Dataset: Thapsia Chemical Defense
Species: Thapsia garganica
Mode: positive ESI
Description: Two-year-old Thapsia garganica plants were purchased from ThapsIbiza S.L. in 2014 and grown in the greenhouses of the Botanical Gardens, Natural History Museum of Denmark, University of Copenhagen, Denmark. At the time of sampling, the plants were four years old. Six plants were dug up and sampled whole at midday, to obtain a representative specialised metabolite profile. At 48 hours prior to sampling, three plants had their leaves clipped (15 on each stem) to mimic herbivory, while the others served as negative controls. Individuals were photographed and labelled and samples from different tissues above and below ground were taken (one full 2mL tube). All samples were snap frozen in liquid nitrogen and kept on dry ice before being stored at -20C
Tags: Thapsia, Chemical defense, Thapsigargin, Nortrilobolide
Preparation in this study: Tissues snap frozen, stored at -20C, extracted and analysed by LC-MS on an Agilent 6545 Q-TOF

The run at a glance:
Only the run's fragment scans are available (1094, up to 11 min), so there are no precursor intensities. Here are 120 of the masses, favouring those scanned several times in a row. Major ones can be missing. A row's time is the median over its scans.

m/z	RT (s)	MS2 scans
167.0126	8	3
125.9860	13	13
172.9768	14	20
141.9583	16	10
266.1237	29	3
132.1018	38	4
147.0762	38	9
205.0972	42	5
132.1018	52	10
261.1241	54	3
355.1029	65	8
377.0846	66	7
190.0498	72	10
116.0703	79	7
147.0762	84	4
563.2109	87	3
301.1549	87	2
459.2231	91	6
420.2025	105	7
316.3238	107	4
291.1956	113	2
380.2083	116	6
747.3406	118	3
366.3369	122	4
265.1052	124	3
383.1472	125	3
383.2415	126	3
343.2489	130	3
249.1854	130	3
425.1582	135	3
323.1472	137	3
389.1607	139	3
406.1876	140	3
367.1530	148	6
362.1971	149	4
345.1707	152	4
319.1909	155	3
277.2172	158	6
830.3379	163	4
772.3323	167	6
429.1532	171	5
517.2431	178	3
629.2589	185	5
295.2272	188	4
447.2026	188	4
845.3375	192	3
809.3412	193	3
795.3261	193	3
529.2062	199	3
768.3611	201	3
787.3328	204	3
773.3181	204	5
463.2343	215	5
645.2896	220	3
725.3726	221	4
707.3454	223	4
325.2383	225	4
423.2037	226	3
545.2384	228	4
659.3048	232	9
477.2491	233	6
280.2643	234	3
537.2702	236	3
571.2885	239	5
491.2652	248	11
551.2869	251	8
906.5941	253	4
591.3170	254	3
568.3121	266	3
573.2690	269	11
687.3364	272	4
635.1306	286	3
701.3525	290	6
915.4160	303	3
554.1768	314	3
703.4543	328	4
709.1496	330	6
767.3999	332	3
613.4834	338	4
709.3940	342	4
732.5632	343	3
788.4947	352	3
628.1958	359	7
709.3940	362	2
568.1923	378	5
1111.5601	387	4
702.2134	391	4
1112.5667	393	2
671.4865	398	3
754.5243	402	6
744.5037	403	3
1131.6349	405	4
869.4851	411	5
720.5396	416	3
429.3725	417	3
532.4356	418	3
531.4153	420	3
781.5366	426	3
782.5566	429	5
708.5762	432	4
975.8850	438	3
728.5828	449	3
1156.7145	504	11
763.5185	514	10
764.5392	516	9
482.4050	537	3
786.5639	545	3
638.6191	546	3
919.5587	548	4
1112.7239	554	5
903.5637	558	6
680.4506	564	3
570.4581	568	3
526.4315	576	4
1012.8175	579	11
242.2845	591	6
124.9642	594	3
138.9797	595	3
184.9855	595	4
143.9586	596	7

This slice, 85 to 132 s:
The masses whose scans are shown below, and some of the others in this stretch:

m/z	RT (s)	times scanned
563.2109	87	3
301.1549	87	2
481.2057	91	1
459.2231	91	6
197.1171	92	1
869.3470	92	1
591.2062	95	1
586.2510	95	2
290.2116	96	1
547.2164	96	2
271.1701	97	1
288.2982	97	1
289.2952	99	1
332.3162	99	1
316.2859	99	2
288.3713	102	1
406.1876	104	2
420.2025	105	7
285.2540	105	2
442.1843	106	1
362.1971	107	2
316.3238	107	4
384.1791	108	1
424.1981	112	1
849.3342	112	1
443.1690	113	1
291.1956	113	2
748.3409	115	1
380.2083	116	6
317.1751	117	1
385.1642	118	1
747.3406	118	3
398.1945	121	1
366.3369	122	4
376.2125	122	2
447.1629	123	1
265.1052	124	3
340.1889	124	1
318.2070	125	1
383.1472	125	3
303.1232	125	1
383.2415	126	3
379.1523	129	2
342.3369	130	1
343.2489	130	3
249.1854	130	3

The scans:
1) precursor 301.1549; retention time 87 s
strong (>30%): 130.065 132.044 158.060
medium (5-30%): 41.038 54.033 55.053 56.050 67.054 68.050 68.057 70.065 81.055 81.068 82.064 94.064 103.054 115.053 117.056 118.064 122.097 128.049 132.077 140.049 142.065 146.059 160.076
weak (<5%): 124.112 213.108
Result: Ion C17H21N2O3+, likely [M+H]+ of C17H20N2O3; structure open. (p = 0.92).
Chance of each structure for C17H20N2O3 [M+H]+:
CCOC(=O)C1CC2(C(=O)Nc3ccccc32)N2CCCC12 (7%)
O=C(O)C1CC2(C(=O)Nc3ccccc32)C2(CCCCC2)N1 (5%)
other (88%)
Peaks:
160.076 C10H10NO+
158.060 C10H8NO+
146.059 C9H8NO+
142.065 C10H8N+
140.049 C10H6N+
132.044 C8H6NO+
130.065 C9H8N+
128.049 C9H6N+
124.112 C8H14N+
122.097 C8H12N+
115.053 C9H7+
103.054 C8H7+
94.064 C6H8N+
82.064 C5H8N+
70.065 C4H8N+
68.050 C4H6N+
67.054 C5H7+
56.050 C3H6N+
55.053 C4H7+
54.033 C3H4N+
41.038 C3H5+

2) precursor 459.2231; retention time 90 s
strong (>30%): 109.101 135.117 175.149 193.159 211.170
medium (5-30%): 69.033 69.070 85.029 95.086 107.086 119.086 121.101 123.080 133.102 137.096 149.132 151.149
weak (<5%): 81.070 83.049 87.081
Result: [M+H]+ of C22H34O10; a weak lead is CC1=CC(=O)CC(C)(C)C1CCC(C)OC1OC(COC(=O)CC(=O)O)C(O)C(O)C1O or something close to it. (p = 0.69). Class: Fatty Acyls.
Peaks:
211.170 C13H23O2+
193.159 C13H21O+
175.149 C13H19+
151.149 C11H19+
149.132 C11H17+
137.096 C9H13O+
135.117 C10H15+
133.102 C10H13+
123.080 C8H11O+
121.101 C9H13+
119.086 C9H11+
109.101 C8H13+
107.086 C8H11+
95.086 C7H11+
87.081 C5H11O+
85.029 C4H5O2+
83.049 C5H7O+
81.070 C6H9+
69.070 C5H9+
69.033 C4H5O+

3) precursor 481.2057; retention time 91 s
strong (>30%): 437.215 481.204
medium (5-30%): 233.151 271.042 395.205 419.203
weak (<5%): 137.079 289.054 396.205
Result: Appears at about the same time as scan 2, and the two masses fit one molecule, C22H34O10, as [M+H]+ there and [M+Na]+ here. That would make the ion C22H34NaO10+.
Chance of each structure for C22H34O10 [M+Na]+:
CC1=CC(=O)CC(C)(C)C1CCC(C)OC1OC(COC(=O)CC(=O)O)C(O)C(O)C1O (35%)
other (65%)
Peaks:
481.204 C22H34NaO10+ (precursor)
437.215 C21H34NaO8+ (CO2 lost)
419.203 C21H32NaO7+ (CH2O3 lost)
289.054 C11H13O9+
271.042 C9H12NaO8+
233.151 C13H22NaO2+

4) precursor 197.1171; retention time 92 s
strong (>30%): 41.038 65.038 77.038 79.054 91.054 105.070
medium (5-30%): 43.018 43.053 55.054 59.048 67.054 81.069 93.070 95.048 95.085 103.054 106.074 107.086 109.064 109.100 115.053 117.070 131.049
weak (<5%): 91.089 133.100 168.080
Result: Ion C11H17O3+, likely [M+H]+ of C11H16O3; structure open. (p = 1.00).
Chance of each structure for C11H16O3 [M+H]+:
Loliolide, CC1(C)CC(O)CC2(C)OC(=O)C=C12 (48%)
CC12CCC(C(=CO)C1=O)C(C)(C)O2 (3%)
other (49%)
Peaks:
133.100 C10H13+ (CH2O2 + H2O lost)
131.049 C9H7O+
117.070 C9H9+
115.053 C9H7+
109.064 C7H9O+ (C4H8O2 lost)
107.086 C8H11+ (C3H6O3 lost)
105.070 C8H9+ (C3H8O3 lost)
103.054 C8H7+
95.085 C7H11+
95.048 C6H7O+
93.070 C7H9+
91.054 C7H7+
81.069 C6H9+
79.054 C6H7+
77.038 C6H5+
67.054 C5H7+
65.038 C5H5+
59.048 C3H7O+
55.054 C4H7+
43.053 C3H7+
43.018 C2H3O+
41.038 C3H5+

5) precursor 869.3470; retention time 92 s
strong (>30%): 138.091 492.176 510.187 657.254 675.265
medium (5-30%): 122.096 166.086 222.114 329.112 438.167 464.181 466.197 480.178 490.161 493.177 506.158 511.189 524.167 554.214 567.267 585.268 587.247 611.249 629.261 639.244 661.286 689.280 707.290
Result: Ion C42H53N4O16+, likely [M+H]+ of C42H52N4O16; structure open. (p = 0.91).
Peaks:
707.290 C36H43N4O11+
689.280 C36H41N4O10+
639.244 C34H39O12+
510.187 C26H28N3O8+
492.176 C26H26N3O7+
490.161 C26H24N3O7+
466.197 C25H28N3O6+
464.181 C25H26N3O6+
329.112 C17H17N2O5+
166.086 C9H12NO2+
138.091 C8H12NO+
122.096 C8H12N+

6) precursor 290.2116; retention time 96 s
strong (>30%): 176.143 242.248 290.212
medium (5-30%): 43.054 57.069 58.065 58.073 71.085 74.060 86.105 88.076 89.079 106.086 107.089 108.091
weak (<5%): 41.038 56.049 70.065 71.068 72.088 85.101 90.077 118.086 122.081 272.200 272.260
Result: The ion is C18H28NO2+. (p = 0.99).
Peaks:
290.212 C18H28NO2+ (precursor)
272.200 C18H26NO+ (H2O lost)
176.143 C12H18N+
118.086 C5H12NO2+
106.086 C4H12NO2+
88.076 C4H10NO+
85.101 C6H13+
74.060 C3H8NO+
71.085 C5H11+
70.065 C4H8N+
58.065 C3H8N+
57.069 C4H9+
56.049 C3H6N+
43.054 C3H7+
41.038 C3H5+

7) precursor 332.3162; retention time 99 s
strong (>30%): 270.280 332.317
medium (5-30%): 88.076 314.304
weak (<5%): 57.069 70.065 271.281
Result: Ion C19H42NO3+, likely [M+H]+ of C19H41NO3; structure open. (p = 0.89). Class: Organonitrogen compounds.
Chance of each structure for C19H41NO3 [M+H]+:
CCCCCCCCCCCCCN(CCO)CCOCCO (in silico) (20%)
other (80%)
Peaks:
332.317 C19H42NO3+ (precursor)
314.304 C19H40NO2+ (H2O lost)
270.280 C17H36NO+ (C2H6O2 lost)
88.076 C4H10NO+
70.065 C4H8N+
57.069 C4H9+

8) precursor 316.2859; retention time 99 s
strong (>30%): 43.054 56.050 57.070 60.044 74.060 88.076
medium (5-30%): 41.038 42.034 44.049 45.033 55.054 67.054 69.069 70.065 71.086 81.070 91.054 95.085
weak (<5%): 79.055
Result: Ion C18H38NO3+, likely [M+H]+ of C18H37NO3; structure open. (p = 0.75).
Peaks:
95.085 C7H11+
91.054 C7H7+
88.076 C4H10NO+
81.070 C6H9+
79.055 C6H7+
74.060 C3H8NO+
71.086 C5H11+
70.065 C4H8N+
69.069 C5H9+
67.054 C5H7+
60.044 C2H6NO+
57.070 C4H9+
56.050 C3H6N+
55.054 C4H7+
45.033 C2H5O+
44.049 C2H6N+
43.054 C3H7+
42.034 C2H4N+
41.038 C3H5+

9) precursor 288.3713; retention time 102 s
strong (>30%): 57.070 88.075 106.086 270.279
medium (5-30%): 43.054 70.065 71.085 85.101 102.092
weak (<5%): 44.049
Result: By mass alone: 88.075 C4H10NO+, 85.101 C6H13+, 71.085 C5H11+, 70.065 C4H8N+, 57.070 C4H9+, 43.054 C3H7+. Possible markers: 70.065 (proline immonium).

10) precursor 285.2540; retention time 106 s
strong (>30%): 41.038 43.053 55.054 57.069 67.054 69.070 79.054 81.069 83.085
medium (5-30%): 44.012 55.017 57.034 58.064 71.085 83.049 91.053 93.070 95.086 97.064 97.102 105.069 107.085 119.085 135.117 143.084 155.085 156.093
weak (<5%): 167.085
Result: The ion is C16H33N2O2+. A better scan would help confirm this. (p = 0.92).
Chance of each structure for C16H29NO2 [M+NH4]+:
15-cyanopentadecanoic acid, N#CCCCCCCCCCCCCCCC(=O)O (15%)
other (85%)
Peaks:
143.084 C11H11+
135.117 C10H15+
119.085 C9H11+
107.085 C8H11+
105.069 C8H9+
97.102 C7H13+
97.064 C6H9O+
95.086 C7H11+
93.070 C7H9+
91.053 C7H7+
83.085 C6H11+
83.049 C5H7O+
81.069 C6H9+
79.054 C6H7+
71.085 C5H11+
69.070 C5H9+
67.054 C5H7+
57.069 C4H9+
57.034 C3H5O+
55.054 C4H7+
55.017 C3H3O+
44.012 CH2NO+
43.053 C3H7+
41.038 C3H5+

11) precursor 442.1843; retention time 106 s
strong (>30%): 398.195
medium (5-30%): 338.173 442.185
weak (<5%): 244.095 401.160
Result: Mass differences fit CO2 to 398.195. Tentative formulas, best first: C22H29NNaO7+ 0.14.

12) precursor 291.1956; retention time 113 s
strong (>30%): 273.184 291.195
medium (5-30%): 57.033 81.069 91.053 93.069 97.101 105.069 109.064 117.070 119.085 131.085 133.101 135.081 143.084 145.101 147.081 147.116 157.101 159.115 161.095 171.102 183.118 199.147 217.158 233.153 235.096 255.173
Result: The ion is C18H27O3+. (p = 1.00).
Peaks:
291.195 C18H27O3+ (precursor)
273.184 C18H25O2+ (H2O lost)
255.173 C18H23O+ (2 H2O lost)
233.153 C15H21O2+ (C3H6O lost)
217.158 C15H21O+ (C3H6O2 lost)
199.147 C15H19+ (C3H8O3 lost)
161.095 C11H13O+
157.101 C12H13+
147.116 C11H15+
147.081 C10H11O+
145.101 C11H13+
143.084 C11H11+
135.081 C9H11O+
133.101 C10H13+
131.085 C10H11+
119.085 C9H11+
117.070 C9H9+
109.064 C7H9O+
105.069 C8H9+
97.101 C7H13+
93.069 C7H9+
91.053 C7H7+
81.069 C6H9+
57.033 C3H5O+

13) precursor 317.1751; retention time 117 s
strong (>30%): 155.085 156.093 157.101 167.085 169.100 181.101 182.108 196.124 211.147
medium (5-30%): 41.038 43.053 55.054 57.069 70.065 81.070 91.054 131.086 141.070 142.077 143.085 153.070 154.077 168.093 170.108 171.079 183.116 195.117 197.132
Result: By mass alone: 169.100 C13H13+, 157.101 C12H13+, 155.085 C12H11+, 143.085 C11H11+, 141.070 C11H9+, 131.086 C10H11+, 91.054 C7H7+, 81.070 C6H9+, 70.065 C4H8N+, 57.069 C4H9+, 55.054 C4H7+, 41.038 C3H5+.

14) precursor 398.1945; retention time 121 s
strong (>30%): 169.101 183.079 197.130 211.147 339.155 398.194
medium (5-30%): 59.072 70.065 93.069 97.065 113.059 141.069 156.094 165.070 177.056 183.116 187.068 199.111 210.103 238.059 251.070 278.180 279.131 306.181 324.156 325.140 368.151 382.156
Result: Tentative composition C21H29NNaO5+. Another ion of the same compound would help confirm this. (p = 0.78).
Peaks:
398.194 C21H29NNaO5+ (precursor)
339.155 C19H24NaO4+ (C2H5NO lost)
325.140 C18H22NaO4+ (C3H7NO lost)
324.156 C18H23NNaO3+ (C3H6O2 lost)
306.181 C19H25NNaO+ (C2H4O4 lost)
238.059 C13H11NaO3+•
211.147 C16H19+
210.103 C15H14O+•
199.111 C14H15O+
183.116 C14H15+
177.056 C13H7N+•
169.101 C13H13+
165.070 C13H9+
141.069 C11H9+
113.059 C6H9O2+
97.065 C6H9O+
93.069 C7H9+
70.065 C4H8N+

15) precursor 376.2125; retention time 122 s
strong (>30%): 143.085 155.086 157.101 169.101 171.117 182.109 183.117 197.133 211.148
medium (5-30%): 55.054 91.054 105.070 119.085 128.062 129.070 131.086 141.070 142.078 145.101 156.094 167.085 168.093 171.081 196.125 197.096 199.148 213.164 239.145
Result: Tentative composition C21H30NO5+. (p = 0.79).
Peaks:
213.164 C16H21+
211.148 C16H19+
199.148 C15H19+
197.133 C15H17+
197.096 C14H13O+
196.125 C15H16+•
183.117 C14H15+
182.109 C14H14+•
171.117 C13H15+
171.081 C12H11O+
169.101 C13H13+
168.093 C13H12+•
167.085 C13H11+
157.101 C12H13+
156.094 C12H12+•
155.086 C12H11+
145.101 C11H13+
143.085 C11H11+
142.078 C11H10+•
141.070 C11H9+
131.086 C10H11+
129.070 C10H9+
128.062 C10H8+•
119.085 C9H11+
105.070 C8H9+
91.054 C7H7+
55.054 C4H7+

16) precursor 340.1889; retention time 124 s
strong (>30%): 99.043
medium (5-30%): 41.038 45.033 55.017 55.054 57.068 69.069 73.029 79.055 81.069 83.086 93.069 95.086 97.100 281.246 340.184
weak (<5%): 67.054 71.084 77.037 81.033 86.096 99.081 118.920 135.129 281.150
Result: Tentative composition C19H27NNaO3+. Another ion of the same compound would help confirm this. (p = 0.87).
Peaks:
340.184 C19H27NNaO3+ (precursor)
281.150 C17H22NaO2+ (C2H5NO lost)
99.081 C6H11O+
99.043 C5H7O2+
97.100 C7H13+
95.086 C7H11+
93.069 C7H9+
86.096 C5H12N+
83.086 C6H11+
81.069 C6H9+
81.033 C5H5O+
79.055 C6H7+
77.037 C6H5+
73.029 C3H5O2+
71.084 C5H11+
69.069 C5H9+
67.054 C5H7+
55.054 C4H7+
55.017 C3H3O+
45.033 C2H5O+
41.038 C3H5+

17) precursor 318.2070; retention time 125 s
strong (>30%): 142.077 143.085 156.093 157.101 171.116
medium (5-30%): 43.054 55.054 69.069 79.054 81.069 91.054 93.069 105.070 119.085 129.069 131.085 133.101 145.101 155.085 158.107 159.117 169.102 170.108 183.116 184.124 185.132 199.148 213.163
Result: The ion is C19H28NO3+. (p = 0.99).
Peaks:
213.163 C16H21+
199.148 C15H19+
185.132 C14H17+
184.124 C14H16+•
183.116 C14H15+
171.116 C13H15+
170.108 C13H14+•
169.102 C13H13+
159.117 C12H15+
157.101 C12H13+
156.093 C12H12+•
155.085 C12H11+
145.101 C11H13+
143.085 C11H11+
142.077 C11H10+•
133.101 C10H13+
131.085 C10H11+
129.069 C10H9+
119.085 C9H11+
105.070 C8H9+
93.069 C7H9+
91.054 C7H7+
81.069 C6H9+
79.054 C6H7+
69.069 C5H9+
55.054 C4H7+
43.054 C3H7+

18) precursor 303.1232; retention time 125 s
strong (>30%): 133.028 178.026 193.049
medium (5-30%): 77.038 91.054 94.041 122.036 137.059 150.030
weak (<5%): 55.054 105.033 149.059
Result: Ion C17H19O5+, likely [M+H]+ of C17H18O5; structure open. (p = 0.95). Class: Coumarins and derivatives.
Chance of each structure for C17H18O5 [M+H]+:
COc1cc2ccc(=O)oc2cc1OCC=C(C)CCC=O (in silico) (15%)
other (85%)
Peaks:
193.049 C10H9O4+
178.026 C9H6O4+•
150.030 C8H6O3+•
149.059 C9H9O2+
137.059 C8H9O2+
133.028 C8H5O2+
122.036 C7H6O2+•
105.033 C7H5O+
91.054 C7H7+
77.038 C6H5+
55.054 C4H7+

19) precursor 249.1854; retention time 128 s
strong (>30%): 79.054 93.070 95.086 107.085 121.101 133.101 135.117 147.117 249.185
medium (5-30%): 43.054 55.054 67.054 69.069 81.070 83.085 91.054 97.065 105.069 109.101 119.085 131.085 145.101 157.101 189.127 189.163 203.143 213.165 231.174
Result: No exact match. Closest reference: FA 18:4 ([M+H]+ 277.2162), shifted by -28.0313 (-C2H4). That gives C16H24O2 ([M+H]+). Suggests C2H4 fewer (chain two carbons shorter). The formula is firmer than the structure.
Peaks:
249.185 C16H25O2+ (precursor)
231.174 C16H23O+ (H2O lost)
189.127 C13H17O+ (C3H8O lost)
147.117 C11H15+
145.101 C11H13+
135.117 C10H15+
133.101 C10H13+
131.085 C10H11+
121.101 C9H13+
119.085 C9H11+
109.101 C8H13+
107.085 C8H11+
105.069 C8H9+
97.065 C6H9O+
95.086 C7H11+
93.070 C7H9+
91.054 C7H7+
83.085 C6H11+
81.070 C6H9+
79.054 C6H7+
69.069 C5H9+
67.054 C5H7+
55.054 C4H7+
43.054 C3H7+

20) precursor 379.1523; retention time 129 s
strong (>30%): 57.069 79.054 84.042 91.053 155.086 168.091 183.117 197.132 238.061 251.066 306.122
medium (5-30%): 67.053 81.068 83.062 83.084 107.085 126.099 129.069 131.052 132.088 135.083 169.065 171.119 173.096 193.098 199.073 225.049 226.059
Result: Tentative composition C21H24NaO5+. (p = 0.79).
Peaks:
306.122 C18H19NaO3+•
238.061 C15H10O3+•
226.059 C12H11NaO3+•
199.073 C11H12NaO2+
197.132 C15H17+
183.117 C14H15+
173.096 C12H13O+
155.086 C12H11+
129.069 C10H9+
107.085 C8H11+
79.054 C6H7+
57.069 C4H9+

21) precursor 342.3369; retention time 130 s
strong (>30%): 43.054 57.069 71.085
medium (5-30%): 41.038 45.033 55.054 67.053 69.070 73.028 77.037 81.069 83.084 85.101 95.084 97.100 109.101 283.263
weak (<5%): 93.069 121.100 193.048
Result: [M]+ of C21H44NO2; a weak lead is hexadecanoylcholine, CCCCCCCCCCCCCCCC(=O)OCC[N+](C)(C)C or something close to it. (p = 0.55).
Peaks:
283.263 C18H35O2+ (C3H9N lost)
121.100 C9H13+
109.101 C8H13+
97.100 C7H13+
85.101 C6H13+
83.084 C6H11+
81.069 C6H9+
73.028 C3H5O2+
71.085 C5H11+
69.070 C5H9+
67.053 C5H7+
57.069 C4H9+
55.054 C4H7+
45.033 C2H5O+
43.054 C3H7+
41.038 C3H5+

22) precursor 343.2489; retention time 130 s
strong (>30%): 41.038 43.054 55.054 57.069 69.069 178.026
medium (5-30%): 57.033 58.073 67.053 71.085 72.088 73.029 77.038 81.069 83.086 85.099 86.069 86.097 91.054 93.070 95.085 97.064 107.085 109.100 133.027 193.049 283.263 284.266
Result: Tentative composition C19H35O5+. A better scan would help confirm this. (p = 0.81).
Peaks:
133.027 C8H5O2+
107.085 C8H11+
97.064 C6H9O+
95.085 C7H11+
93.070 C7H9+
91.054 C7H7+
83.086 C6H11+
81.069 C6H9+
77.038 C6H5+
73.029 C3H5O2+
71.085 C5H11+
69.069 C5H9+
67.053 C5H7+
57.069 C4H9+
57.033 C3H5O+
55.054 C4H7+
43.054 C3H7+
41.038 C3H5+

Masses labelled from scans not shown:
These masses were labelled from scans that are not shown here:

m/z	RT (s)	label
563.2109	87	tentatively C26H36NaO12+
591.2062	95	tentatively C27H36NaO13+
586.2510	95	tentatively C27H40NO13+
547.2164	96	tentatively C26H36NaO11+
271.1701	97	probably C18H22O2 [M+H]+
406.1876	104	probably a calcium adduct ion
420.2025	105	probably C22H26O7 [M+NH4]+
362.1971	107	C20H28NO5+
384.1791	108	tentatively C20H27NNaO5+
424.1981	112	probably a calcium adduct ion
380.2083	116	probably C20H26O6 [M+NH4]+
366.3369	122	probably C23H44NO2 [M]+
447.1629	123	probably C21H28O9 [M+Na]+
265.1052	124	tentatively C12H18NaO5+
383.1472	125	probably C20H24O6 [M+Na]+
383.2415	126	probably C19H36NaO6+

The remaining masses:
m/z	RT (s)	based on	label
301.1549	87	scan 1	probably C17H20N2O3 [M+H]+
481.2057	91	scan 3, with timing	probably [M+Na]+ of the molecule that gives 459.2231 (C22H34O10)
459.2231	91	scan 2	tentatively CC1=CC(=O)CC(C)(C)C1CCC(C)OC1OC(COC(=O)CC(=O)O)C(O)C(O)C1O or an isomer, C22H34O10 [M+H]+
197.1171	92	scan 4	probably C11H16O3 [M+H]+
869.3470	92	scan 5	probably C42H52N4O16 [M+H]+
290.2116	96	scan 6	C18H28NO2+
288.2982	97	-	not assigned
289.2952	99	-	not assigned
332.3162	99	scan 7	probably C19H41NO3 [M+H]+
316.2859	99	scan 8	probably C18H37NO3 [M+H]+
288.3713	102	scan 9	not assigned
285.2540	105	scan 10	probably C16H33N2O2+
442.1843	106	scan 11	not assigned
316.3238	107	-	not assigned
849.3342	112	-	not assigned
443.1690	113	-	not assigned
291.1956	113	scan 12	C18H27O3+
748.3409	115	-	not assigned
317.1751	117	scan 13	not assigned
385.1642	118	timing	probably [M+Na]+ of the molecule that gives 380.2083 (C20H26O6)
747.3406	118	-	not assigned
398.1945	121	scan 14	tentatively C21H29NNaO5+
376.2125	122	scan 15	tentatively C21H30NO5+
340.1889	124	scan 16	tentatively C19H27NNaO3+
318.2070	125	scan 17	C19H28NO3+
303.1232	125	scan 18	probably C17H18O5 [M+H]+
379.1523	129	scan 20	tentatively C21H24NaO5+
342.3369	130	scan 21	tentatively hexadecanoylcholine or an isomer, C21H44NO2 [M]+
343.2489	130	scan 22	tentatively C19H35O5+
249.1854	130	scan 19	probably C16H24O2 [M+H]+

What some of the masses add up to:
- At 91 s, 2 masses probably come from one molecule, tentatively CC1=CC(=O)CC(C)(C)C1CCC(C)OC1OC(COC(=O)CC(=O)O)C(O)C(O)C1O or an isomer (C22H34O10): 459.2231 [M+H]+ and 481.2057 [M+Na]+.
- At 116 s, 2 masses probably come from one molecule, C20H26O6: 380.2083 [M+NH4]+ and 385.1642 [M+Na]+.